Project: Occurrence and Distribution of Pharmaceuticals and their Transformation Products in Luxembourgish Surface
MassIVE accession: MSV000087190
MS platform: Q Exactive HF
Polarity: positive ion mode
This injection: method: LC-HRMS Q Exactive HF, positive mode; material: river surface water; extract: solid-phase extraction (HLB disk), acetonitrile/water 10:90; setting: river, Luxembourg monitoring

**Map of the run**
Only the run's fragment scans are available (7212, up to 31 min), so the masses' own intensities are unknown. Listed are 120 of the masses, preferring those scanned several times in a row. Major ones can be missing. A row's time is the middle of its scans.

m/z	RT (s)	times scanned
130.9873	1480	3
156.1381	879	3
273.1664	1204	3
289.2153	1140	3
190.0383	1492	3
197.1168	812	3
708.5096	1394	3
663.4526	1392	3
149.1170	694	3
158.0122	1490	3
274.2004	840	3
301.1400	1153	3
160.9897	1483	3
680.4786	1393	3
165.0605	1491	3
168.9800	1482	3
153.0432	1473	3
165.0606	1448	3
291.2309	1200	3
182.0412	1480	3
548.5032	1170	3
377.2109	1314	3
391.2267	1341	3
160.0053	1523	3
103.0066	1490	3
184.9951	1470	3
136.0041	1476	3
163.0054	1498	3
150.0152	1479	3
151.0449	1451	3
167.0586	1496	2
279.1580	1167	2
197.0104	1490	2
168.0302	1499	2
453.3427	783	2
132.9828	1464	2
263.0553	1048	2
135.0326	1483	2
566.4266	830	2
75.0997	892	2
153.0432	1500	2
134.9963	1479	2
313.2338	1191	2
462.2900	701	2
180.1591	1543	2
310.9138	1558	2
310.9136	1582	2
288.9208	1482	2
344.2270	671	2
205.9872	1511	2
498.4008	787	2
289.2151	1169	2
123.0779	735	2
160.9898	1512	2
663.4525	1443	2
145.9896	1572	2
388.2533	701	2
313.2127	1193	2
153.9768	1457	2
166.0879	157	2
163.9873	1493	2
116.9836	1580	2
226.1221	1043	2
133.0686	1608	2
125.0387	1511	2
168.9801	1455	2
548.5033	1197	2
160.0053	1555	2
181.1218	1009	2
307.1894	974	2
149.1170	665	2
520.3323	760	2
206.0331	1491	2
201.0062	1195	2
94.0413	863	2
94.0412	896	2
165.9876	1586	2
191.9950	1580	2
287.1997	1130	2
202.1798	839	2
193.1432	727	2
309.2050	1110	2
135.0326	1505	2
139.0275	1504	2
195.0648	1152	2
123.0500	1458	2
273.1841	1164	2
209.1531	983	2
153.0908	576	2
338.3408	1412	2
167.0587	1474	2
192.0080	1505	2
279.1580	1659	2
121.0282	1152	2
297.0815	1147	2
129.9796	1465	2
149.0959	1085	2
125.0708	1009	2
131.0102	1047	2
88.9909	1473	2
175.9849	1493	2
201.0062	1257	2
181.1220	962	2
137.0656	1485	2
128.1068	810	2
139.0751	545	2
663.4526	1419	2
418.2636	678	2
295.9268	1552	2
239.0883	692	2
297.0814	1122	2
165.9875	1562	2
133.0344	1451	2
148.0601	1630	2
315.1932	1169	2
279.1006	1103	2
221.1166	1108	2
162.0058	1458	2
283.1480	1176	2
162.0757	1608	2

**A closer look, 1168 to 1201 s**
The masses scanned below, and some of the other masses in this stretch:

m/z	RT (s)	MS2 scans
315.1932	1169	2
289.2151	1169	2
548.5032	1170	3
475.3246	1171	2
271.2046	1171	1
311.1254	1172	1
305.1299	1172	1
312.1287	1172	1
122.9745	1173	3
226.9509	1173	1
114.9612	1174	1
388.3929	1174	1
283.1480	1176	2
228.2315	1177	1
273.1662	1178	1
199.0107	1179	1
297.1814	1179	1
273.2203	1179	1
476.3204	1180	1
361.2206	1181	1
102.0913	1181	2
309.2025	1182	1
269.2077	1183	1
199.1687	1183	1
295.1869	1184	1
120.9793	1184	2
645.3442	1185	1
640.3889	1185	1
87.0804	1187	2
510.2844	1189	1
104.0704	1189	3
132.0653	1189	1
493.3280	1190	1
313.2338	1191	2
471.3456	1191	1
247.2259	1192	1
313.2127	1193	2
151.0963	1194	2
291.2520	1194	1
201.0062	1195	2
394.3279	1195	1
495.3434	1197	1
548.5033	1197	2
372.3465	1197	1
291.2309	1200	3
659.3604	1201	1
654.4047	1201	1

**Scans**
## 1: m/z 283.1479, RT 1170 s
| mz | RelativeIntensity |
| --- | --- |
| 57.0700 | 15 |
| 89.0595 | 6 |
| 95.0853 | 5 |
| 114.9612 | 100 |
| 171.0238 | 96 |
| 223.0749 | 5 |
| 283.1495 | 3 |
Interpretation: C12H28O3PS+; most likely C12H27O3PS as [M+H]+. No structure assigned. (p = 0.96).
Structure candidates for C12H27O3PS [M+H]+, most likely first:
CCCCOP(=S)(OCCCC)OCCCC (0.12)
1-[butoxy(butylsulfanyl)phosphoryl]oxybutane, CCCCOP(=O)(OCCCC)SCCCC (0.10)
CC(C)COP(=O)(OCC(C)C)SCC(C)C (0.05)
none of these (0.73)
Peak assignments:
283.1495 = C12H28O3PS+ (precursor)
171.0238 = C4H12O3PS+
114.9612 = H4O3PS+
95.0853 = C7H11+
57.0700 = C4H9+

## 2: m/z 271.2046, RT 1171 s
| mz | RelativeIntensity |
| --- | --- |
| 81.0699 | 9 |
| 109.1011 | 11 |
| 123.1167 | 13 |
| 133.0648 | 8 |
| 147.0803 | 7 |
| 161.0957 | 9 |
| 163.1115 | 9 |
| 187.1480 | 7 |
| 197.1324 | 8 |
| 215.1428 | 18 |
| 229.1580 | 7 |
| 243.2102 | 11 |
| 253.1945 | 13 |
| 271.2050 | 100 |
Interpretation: The ion is C19H27O+. (p = 0.99).
Peak assignments:
271.2050 = C19H27O+ (precursor)
253.1945 = C19H25+ (H2O lost)
243.2102 = C18H27+ (CO lost)
229.1580 = C16H21O+ (C3H6 lost)
215.1428 = C15H19O+ (C4H8 lost)
197.1324 = C15H17+ (C4H10O lost)
187.1480 = C14H19+ (C5H8O lost)
163.1115 = C11H15O+
161.0957 = C11H13O+
147.0803 = C10H11O+
133.0648 = C9H9O+
123.1167 = C9H15+
109.1011 = C8H13+
81.0699 = C6H9+

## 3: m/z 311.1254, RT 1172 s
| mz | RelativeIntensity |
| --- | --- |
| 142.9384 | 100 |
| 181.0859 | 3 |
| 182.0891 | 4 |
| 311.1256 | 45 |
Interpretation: Tentative composition C17H20NaO4+. This ion alone may not settle the call. Some main peaks are unassigned, so the spectrum may be mixed.

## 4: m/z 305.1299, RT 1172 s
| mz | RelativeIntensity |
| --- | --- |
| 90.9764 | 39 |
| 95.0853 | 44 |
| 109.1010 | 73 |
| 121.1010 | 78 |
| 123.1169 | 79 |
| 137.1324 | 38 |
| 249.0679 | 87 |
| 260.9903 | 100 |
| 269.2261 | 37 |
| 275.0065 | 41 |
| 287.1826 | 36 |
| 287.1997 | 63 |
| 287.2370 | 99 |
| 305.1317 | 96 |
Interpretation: Elutes with scan 1, and together they fit one molecule, C12H27O3PS, as [M+H]+ there and [M+Na]+ here. That would make the ion C12H27NaO3PS+.

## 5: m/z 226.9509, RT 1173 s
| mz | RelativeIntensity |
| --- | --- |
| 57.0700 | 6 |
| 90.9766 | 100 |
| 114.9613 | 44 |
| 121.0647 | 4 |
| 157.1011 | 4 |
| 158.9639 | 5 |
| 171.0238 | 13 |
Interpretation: Reads as salt cluster ion. (p = 0.97)

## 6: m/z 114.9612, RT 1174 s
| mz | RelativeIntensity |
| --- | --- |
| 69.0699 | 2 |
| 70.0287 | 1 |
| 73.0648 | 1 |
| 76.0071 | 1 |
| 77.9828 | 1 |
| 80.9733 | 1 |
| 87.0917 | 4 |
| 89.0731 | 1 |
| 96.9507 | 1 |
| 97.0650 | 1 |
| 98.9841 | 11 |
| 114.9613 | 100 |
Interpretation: Mass differences fit H2O to 96.9507. No confident formula. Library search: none.

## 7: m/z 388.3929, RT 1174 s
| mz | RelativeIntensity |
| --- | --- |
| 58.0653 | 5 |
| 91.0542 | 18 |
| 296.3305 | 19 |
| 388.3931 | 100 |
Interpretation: N-Benzyldimethylstearyl ammonium, CCCCCCCCCCCCCCCCCC[N+](C)(C)Cc1ccccc1 or a close isomer (C27H50N, [M]+). (p = 0.97). Class: Benzene and substituted derivatives.
Peak assignments:
388.3931 = C27H50N+ (precursor)
296.3305 = C20H42N+ (C7H8 lost)
91.0542 = C7H7+
58.0653 = C3H8N+

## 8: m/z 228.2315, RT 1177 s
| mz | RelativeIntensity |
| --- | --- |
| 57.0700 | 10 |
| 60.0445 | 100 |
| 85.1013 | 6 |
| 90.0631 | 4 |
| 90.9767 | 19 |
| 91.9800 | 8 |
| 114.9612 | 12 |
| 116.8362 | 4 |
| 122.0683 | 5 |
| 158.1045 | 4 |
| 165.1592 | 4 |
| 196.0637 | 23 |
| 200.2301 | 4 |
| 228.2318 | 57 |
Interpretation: C14H30NO+; most likely C14H29NO as [M+H]+. No structure assigned. (p = 0.83).
Structure candidates for C14H29NO [M+H]+, most likely first:
N-dodecylacetamide, CCCCCCCCCCCCNC(C)=O (0.28)
none of these (0.72)
Peak assignments:
228.2318 = C14H30NO+ (precursor)
85.1013 = C6H13+
60.0445 = C2H6NO+
57.0700 = C4H9+

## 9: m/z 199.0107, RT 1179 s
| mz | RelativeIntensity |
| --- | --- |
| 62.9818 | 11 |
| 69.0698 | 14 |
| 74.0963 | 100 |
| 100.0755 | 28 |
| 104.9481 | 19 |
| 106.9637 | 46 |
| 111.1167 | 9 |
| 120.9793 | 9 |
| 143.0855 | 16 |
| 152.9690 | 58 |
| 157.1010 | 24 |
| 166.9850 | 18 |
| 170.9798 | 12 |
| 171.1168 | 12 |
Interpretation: Reads as nickel adduct ion (NiC4H13O5+). (p = 0.73)

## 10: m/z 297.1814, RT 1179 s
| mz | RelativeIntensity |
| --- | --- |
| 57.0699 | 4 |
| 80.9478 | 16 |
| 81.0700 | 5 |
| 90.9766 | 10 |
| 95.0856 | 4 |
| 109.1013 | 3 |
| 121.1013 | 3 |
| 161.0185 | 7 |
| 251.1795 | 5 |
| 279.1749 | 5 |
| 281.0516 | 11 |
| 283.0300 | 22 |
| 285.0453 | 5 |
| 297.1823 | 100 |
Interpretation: Tentative composition C15H25N2O4+. This spectrum alone may not be enough to confirm it.

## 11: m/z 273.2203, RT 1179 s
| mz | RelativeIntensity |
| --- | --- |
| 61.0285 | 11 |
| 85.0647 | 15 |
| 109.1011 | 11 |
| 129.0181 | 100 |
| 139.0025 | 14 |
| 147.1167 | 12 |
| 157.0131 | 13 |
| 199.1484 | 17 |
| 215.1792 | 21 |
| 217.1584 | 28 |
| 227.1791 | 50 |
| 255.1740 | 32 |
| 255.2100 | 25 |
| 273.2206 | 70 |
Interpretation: The ion is C19H29O+. (p = 0.97).
Peak assignments:
273.2206 = C19H29O+ (precursor)
255.2100 = C19H27+ (H2O lost)
227.1791 = C17H23+ (C2H6O lost)
217.1584 = C15H21O+ (C4H8 lost)
215.1792 = C16H23+ (C3H6O lost)
199.1484 = C15H19+ (C4H10O lost)
147.1167 = C11H15+
109.1011 = C8H13+
85.0647 = C5H9O+

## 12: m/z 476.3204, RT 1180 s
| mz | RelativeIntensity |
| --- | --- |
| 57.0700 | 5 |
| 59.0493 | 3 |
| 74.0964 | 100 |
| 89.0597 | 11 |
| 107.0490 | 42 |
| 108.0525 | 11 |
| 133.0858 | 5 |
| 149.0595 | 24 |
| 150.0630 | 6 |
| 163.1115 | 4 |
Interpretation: Small ions: 89.0597 C4H9O2+, 74.0964 C4H12N+, 57.0700 C4H9+. No confident formula. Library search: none.

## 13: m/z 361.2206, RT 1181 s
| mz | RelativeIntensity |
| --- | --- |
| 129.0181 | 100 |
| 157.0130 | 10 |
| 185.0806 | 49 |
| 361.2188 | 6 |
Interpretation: Neutral formula C18H32O7 ([M+H]+); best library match Tributyl citrate, SMILES CCCCOC(=O)CC(O)(CC(=O)OCCCC)C(=O)OCCCC. Belongs to Carboxylic acids and derivatives.
Peak assignments:
361.2188 = C18H33O7+ (precursor)
185.0806 = C9H13O4+
157.0130 = C6H5O5+
129.0181 = C5H5O4+

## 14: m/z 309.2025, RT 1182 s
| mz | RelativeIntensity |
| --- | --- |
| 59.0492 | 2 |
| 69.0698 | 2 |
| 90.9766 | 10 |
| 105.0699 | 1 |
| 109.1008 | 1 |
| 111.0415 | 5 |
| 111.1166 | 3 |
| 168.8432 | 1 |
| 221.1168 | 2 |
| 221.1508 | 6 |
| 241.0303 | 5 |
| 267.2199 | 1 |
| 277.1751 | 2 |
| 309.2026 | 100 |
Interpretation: Tentative composition C16H30NaO4+.

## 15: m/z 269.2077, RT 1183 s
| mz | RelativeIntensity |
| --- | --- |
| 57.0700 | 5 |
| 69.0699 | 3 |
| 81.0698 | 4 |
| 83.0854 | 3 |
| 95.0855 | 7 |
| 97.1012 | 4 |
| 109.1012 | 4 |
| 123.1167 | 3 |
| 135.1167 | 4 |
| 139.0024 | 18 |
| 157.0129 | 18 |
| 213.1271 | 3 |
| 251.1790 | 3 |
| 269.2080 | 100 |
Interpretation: Tentative composition C14H30NaO3+. This ion alone may not settle the call.

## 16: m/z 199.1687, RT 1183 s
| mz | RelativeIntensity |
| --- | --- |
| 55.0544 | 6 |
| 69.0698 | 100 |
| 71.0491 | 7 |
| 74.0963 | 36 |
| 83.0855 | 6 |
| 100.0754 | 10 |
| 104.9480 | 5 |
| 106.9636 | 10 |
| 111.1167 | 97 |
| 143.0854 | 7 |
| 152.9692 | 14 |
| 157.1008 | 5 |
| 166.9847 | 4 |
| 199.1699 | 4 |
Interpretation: C12H23O2+; most likely C12H22O2 as [M+H]+. No structure assigned. (p = 0.86).
Peak assignments:
199.1699 = C12H23O2+ (precursor)
111.1167 = C8H15+ (C4H8O2 lost)
83.0855 = C6H11+
71.0491 = C4H7O+
69.0698 = C5H9+
55.0544 = C4H7+

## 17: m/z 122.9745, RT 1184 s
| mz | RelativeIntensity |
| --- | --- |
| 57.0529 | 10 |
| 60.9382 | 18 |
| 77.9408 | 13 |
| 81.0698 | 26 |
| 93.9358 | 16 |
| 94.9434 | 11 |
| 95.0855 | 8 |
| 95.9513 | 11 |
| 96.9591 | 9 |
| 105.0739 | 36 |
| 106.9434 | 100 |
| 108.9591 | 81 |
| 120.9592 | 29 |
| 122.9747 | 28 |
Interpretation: Reads as inorganic or metal-containing ion. (p = 0.80)

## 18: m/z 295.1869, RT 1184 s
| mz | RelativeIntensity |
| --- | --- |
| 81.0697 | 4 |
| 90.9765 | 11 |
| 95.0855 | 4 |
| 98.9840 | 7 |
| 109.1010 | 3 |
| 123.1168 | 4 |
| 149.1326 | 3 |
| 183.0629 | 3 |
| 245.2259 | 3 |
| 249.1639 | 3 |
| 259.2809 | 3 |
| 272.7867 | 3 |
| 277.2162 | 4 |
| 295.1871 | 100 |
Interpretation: Tentative composition C15H28NaO4+. This ion alone may not settle the call.

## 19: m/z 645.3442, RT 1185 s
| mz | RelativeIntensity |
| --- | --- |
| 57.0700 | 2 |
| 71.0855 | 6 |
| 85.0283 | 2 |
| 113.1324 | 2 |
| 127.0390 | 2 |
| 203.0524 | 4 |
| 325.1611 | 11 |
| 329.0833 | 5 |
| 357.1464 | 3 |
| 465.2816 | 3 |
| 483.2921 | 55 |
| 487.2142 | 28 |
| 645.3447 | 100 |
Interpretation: C30H54NaO13+; most likely C30H54O13 as [M+Na]+. No structure assigned. (p = 0.99).
Peak assignments:
645.3447 = C30H54NaO13+ (precursor)
487.2142 = C21H36NaO11+
483.2921 = C24H44NaO8+
465.2816 = C24H42NaO7+
329.0833 = C12H18NaO9+
325.1611 = C15H26NaO6+
203.0524 = C6H12NaO6+
71.0855 = C5H11+
57.0700 = C4H9+

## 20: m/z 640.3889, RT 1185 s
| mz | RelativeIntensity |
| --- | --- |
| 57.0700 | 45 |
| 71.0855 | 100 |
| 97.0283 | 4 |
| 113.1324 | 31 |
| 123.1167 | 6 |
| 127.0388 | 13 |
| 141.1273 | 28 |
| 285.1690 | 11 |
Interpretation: Elutes with scan 19, and the two masses fit one molecule, C30H54O13, as [M+Na]+ there and [M+NH4]+ here. So this ion is probably C30H58NO13+.
Peak assignments:
285.1690 = C15H25O5+
141.1273 = C9H17O+
127.0388 = C6H7O3+
123.1167 = C9H15+
113.1324 = C8H17+
71.0855 = C5H11+
57.0700 = C4H9+

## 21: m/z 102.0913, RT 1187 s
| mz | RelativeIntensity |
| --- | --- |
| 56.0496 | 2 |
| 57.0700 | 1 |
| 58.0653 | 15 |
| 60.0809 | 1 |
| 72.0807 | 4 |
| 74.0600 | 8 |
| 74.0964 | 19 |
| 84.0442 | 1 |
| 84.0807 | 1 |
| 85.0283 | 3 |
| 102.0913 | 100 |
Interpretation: The ion is C5H12NO+. (p = 1.00).
Peak assignments:
102.0913 = C5H12NO+ (precursor)
84.0807 = C5H10N+ (H2O lost)
74.0964 = C4H12N+ (CO lost)
74.0600 = C3H8NO+ (C2H4 lost)
72.0807 = C4H10N+ (CH2O lost)
58.0653 = C3H8N+ (C2H4O lost)
57.0700 = C4H9+ (CH3NO lost)
56.0496 = C3H6N+ (C2H6O lost)

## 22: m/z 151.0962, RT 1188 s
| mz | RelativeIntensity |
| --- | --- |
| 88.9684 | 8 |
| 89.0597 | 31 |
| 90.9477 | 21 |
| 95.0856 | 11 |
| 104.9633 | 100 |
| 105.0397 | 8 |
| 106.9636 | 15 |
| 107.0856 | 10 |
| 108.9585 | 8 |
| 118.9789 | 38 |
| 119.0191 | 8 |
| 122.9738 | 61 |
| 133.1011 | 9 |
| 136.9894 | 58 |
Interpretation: C6H15O4+; most likely C6H14O4 as [M+H]+. No structure assigned. Some main peaks are unassigned, so the spectrum may be mixed.

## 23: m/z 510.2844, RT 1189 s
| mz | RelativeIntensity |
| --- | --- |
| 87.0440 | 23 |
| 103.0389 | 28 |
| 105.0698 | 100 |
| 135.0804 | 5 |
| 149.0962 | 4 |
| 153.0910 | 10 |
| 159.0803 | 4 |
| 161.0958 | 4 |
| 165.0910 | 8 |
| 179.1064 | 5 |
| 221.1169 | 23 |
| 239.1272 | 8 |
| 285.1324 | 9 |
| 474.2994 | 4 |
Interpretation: Tentative formulas, best first: C30H40NO6+ 0.60. Assuming C30H40NO6+: assigned ions: 285.1324 C14H21O6+, 239.1272 C13H19O4+, 221.1169 C13H17O3+, 179.1064 C11H15O2+, 165.0910 C10H13O2+, 161.0958 C11H13O+, 153.0910 C9H13O2+, 149.0962 C10H13O+, 135.0804 C9H11O+, 105.0698 C8H9+, 103.0389 C4H7O3+, 87.0440 C4H7O2+. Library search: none.

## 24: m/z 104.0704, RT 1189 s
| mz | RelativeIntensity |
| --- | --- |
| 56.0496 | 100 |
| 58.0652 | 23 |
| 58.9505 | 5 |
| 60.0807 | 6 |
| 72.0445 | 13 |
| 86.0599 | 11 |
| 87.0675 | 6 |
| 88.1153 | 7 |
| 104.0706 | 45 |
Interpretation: The ion is C4H10NO2+. (p = 1.00).
Peak assignments:
104.0706 = C4H10NO2+ (precursor)
86.0599 = C4H8NO+ (H2O lost)
72.0445 = C3H6NO+ (CH4O lost)
60.0807 = C3H10N+ (CO2 lost)
58.0652 = C3H8N+ (CH2O2 lost)
56.0496 = C3H6N+ (CH4O2 lost)

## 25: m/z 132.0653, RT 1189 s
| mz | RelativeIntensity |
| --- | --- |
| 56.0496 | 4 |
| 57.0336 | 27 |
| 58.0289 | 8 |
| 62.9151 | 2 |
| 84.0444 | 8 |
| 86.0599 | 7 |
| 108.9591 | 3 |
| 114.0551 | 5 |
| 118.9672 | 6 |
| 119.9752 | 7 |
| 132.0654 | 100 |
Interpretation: The ion is C5H10NO3+. (p = 0.99).
Structure candidates for C5H9NO3 [M+H]+, most likely first:
[2-(hydroxymethyl)-4,5-dihydro-1,3-oxazol-4-yl]methanol, OCC1=NC(CO)CO1 (0.12)
2-(hydroxymethyl)-3,4-dihydro-2H-pyrrole-3,4-diol, OCC1N=CC(O)C1O (0.10)
[4-(hydroxymethyl)-5H-1,3-oxazol-4-yl]methanol, OCC1(CO)COC=N1 (0.05)
none of these (0.73)
Peak assignments:
132.0654 = C5H10NO3+ (precursor)
114.0551 = C5H8NO2+ (H2O lost)
86.0599 = C4H8NO+ (CH2O2 lost)
84.0444 = C4H6NO+ (CH4O2 lost)
58.0289 = C2H4NO+ (C3H6O2 lost)
57.0336 = C3H5O+ (C2H5NO2 lost)
56.0496 = C3H6N+ (C2H4O3 lost)

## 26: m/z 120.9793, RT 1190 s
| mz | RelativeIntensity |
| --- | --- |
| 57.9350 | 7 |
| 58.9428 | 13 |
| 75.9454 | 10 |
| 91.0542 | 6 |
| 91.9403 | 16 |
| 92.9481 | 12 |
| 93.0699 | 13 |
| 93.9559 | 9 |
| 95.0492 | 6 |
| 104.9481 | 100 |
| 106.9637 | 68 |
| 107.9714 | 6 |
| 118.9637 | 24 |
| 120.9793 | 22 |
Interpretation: Reads as inorganic or metal-containing ion. (p = 0.80)

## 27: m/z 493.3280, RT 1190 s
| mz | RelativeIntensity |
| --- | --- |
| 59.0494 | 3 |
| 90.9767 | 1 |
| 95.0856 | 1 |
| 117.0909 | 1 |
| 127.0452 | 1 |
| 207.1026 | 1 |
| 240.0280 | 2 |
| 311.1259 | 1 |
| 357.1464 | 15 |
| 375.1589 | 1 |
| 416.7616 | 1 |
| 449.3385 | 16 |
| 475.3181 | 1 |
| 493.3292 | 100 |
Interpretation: C30H46NaO4+; most likely C30H46O4 as [M+Na]+. No structure assigned. (p = 0.76).
Structure candidates for C30H46O4 [M+Na]+, most likely first:
Gypsogenin, CC1(C)CCC2(C(=O)O)CCC3(C)C(=CCC4C5(C)CCC(O)C(C)(C=O)C5CCC43C)C2C1 (0.19)
3-Oxopomolic acid, CC1CCC2(C(=O)O)CCC3(C)C(=CCC4C5(C)CCC(=O)C(C)(C)C5CCC43C)C2C1(C)O (0.04)
Sculponeatic acid, CC1(C)C=C(CO)C2(C)C1CCC1(C)C2CC=C2C3C(O)C(C)(C)CCC3(C(=O)O)CCC21C (0.03)
none of these (0.74)
Peak assignments:
493.3292 = C30H46NaO4+ (precursor)
475.3181 = C30H44NaO3+ (H2O lost)
449.3385 = C29H46NaO2+ (CO2 lost)
311.1259 = C17H20NaO4+
207.1026 = C12H15O3+
117.0909 = C6H13O2+
95.0856 = C7H11+
59.0494 = C3H7O+

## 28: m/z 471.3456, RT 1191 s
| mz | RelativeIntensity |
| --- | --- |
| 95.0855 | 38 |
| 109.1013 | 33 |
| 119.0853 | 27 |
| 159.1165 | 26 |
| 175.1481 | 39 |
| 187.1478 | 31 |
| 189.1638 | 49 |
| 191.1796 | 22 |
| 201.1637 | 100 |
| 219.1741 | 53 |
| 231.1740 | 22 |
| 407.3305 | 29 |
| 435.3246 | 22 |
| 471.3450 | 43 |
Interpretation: Elutes with scan 27, and together they fit one molecule, C30H46O4, as [M+Na]+ there and [M+H]+ here. The ion is then C30H47O4+.
Peak assignments:
471.3450 = C30H47O4+ (precursor)
435.3246 = C30H43O2+ (2 H2O lost)
407.3305 = C29H43O+ (CH2O2 + H2O lost)
231.1740 = C16H23O+
219.1741 = C15H23O+
201.1637 = C15H21+
191.1796 = C14H23+
189.1638 = C14H21+
187.1478 = C14H19+
175.1481 = C13H19+
159.1165 = C12H15+
119.0853 = C9H11+
109.1013 = C8H13+
95.0855 = C7H11+

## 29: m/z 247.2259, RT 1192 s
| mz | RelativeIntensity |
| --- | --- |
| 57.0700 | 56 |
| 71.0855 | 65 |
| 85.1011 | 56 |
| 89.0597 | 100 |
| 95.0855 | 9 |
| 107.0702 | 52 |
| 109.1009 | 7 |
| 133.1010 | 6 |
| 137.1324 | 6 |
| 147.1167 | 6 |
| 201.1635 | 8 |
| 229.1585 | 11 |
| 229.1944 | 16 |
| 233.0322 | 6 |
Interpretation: Tentatively 2-(2-decoxyethoxy)ethanol, CCCCCCCCCCOCCOCCO or a related isomer (C14H30O3, [M+H]+). (p = 0.67). Class: Organooxygen compounds.
Peak assignments:
109.1009 = C8H13+
107.0702 = C4H11O3+
95.0855 = C7H11+
85.1011 = C6H13+
71.0855 = C5H11+
57.0700 = C4H9+

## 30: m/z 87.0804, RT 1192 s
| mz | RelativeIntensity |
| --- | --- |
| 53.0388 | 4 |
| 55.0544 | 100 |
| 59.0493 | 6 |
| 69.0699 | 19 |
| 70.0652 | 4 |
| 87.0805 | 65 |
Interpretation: C5H11O+; most likely C5H10O as [M+H]+. No structure assigned. (p = 1.00). Class: Organooxygen compounds.
Structure candidates for C5H10O [M+H]+, most likely first:
Pentanal, CCCCC=O (0.06)
2-Pentanone, CCCC(C)=O (0.05)
Isovaleraldehyde, CC(C)CC=O (0.05)
none of these (0.84)
Peak assignments:
87.0805 = C5H11O+ (precursor)
69.0699 = C5H9+ (H2O lost)
59.0493 = C3H7O+ (C2H4 lost)
55.0544 = C4H7+ (CH4O lost)
53.0388 = C4H5+

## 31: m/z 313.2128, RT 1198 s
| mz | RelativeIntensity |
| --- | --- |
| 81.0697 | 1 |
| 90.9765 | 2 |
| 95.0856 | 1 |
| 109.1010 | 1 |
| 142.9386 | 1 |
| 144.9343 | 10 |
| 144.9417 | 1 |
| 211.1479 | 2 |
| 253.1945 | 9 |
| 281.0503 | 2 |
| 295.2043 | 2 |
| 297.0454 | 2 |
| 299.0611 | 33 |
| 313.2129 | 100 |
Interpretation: The ion is C19H30NaO2+. This ion alone may not settle the call.

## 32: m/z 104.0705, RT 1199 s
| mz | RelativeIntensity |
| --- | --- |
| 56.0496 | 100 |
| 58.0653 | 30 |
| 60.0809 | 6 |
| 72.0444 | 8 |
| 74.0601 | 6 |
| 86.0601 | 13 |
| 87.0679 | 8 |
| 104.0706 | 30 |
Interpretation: The ion is C4H10NO2+. (p = 1.00).
Peak assignments:
104.0706 = C4H10NO2+ (precursor)
86.0601 = C4H8NO+ (H2O lost)
74.0601 = C3H8NO+ (CH2O lost)
72.0444 = C3H6NO+ (CH4O lost)
60.0809 = C3H10N+ (CO2 lost)
58.0653 = C3H8N+ (CH2O2 lost)
56.0496 = C3H6N+ (CH4O2 lost)

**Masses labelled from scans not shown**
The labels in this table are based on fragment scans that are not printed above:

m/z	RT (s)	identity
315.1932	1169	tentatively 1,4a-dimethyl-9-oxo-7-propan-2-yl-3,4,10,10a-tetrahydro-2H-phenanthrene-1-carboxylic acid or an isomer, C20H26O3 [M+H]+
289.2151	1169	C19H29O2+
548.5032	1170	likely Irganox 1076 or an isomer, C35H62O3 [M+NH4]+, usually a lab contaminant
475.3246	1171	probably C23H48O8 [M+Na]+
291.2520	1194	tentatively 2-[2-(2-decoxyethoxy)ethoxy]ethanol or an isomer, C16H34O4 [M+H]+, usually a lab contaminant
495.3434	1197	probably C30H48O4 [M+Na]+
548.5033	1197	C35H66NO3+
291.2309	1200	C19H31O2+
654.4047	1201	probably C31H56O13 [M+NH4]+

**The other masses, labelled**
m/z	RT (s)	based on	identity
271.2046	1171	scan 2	C19H27O+
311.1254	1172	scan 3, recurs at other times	tentatively C17H20NaO4+ (the spectrum may be mixed) (perhaps background, or a peak's tail)
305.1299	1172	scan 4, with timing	probably [M+Na]+ of the molecule that gives 283.1480 (C12H27O3PS)
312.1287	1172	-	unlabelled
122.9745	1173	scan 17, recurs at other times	probably an inorganic or metal-containing ion (perhaps background, or a peak's tail)
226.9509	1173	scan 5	probably a salt cluster ion
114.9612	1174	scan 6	unlabelled
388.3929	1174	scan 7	N-Benzyldimethylstearyl ammonium or an isomer, C27H50N [M]+, usually a lab contaminant
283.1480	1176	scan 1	probably C12H27O3PS [M+H]+
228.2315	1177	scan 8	probably C14H29NO [M+H]+
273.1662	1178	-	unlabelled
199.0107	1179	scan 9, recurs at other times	probably a nickel adduct ion (perhaps background, or a peak's tail)
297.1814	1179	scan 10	tentatively C15H25N2O4+
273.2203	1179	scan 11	C19H29O+
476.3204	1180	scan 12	unlabelled
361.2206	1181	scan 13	putatively Tributyl citrate, C18H32O7 [M+H]+, usually a lab contaminant
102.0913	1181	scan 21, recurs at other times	C5H12NO+ (perhaps background, or a peak's tail)
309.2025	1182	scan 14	tentatively C16H30NaO4+
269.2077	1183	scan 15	tentatively C14H30NaO3+
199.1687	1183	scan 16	probably C12H22O2 [M+H]+
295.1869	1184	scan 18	tentatively C15H28NaO4+
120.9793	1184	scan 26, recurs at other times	probably an inorganic or metal-containing ion (perhaps background, or a peak's tail)
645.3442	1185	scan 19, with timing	probably [M+Na]+ of the molecule that gives 640.3889 (C30H54O13)
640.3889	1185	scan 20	probably C30H54O13 [M+NH4]+
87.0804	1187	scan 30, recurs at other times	probably C5H10O [M+H]+ (perhaps background, or a peak's tail)
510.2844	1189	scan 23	unlabelled
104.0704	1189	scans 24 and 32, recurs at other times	C4H10NO2+ (perhaps background, or a peak's tail)
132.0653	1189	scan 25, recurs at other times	C5H10NO3+ (perhaps background, or a peak's tail)
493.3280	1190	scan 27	probably C30H46O4 [M+Na]+
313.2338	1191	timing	probably [M+Na]+ of the molecule that gives 291.2520 (tentatively 2-[2-(2-decoxyethoxy)ethoxy]ethanol or an isomer), usually a lab contaminant
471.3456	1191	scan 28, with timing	probably [M+H]+ of the molecule that gives 493.3280 (C30H46O4)
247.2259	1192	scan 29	tentatively 2-(2-decoxyethoxy)ethanol or an isomer, C14H30O3 [M+H]+, usually a lab contaminant
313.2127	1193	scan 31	probably C19H30NaO2+
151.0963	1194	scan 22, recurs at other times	probably C6H14O4 [M+H]+ (the spectrum may be mixed) (perhaps background, or a peak's tail)
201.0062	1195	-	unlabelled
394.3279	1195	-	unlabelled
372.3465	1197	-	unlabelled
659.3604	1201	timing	probably [M+Na]+ of the molecule that gives 654.4047 (C31H56O13)

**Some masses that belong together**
- At 1176 s, 2 masses probably come from one molecule, C12H27O3PS: 283.1480 [M+H]+ and 305.1299 [M+Na]+.
- At 1185 s, 2 masses probably come from one molecule, C30H54O13: 640.3889 [M+NH4]+ and 645.3442 [M+Na]+.
- At 1190 s, 2 masses probably come from one molecule, C30H46O4: 493.3280 [M+Na]+ and 471.3456 [M+H]+.
- At 1194 s, 2 masses probably come from one molecule, tentatively 2-[2-(2-decoxyethoxy)ethoxy]ethanol or an isomer (C16H34O4), usually a lab contaminant: 291.2520 [M+H]+ and 313.2338 [M+Na]+.
- At 1201 s, 2 masses probably come from one molecule, C31H56O13: 654.4047 [M+NH4]+ and 659.3604 [M+Na]+.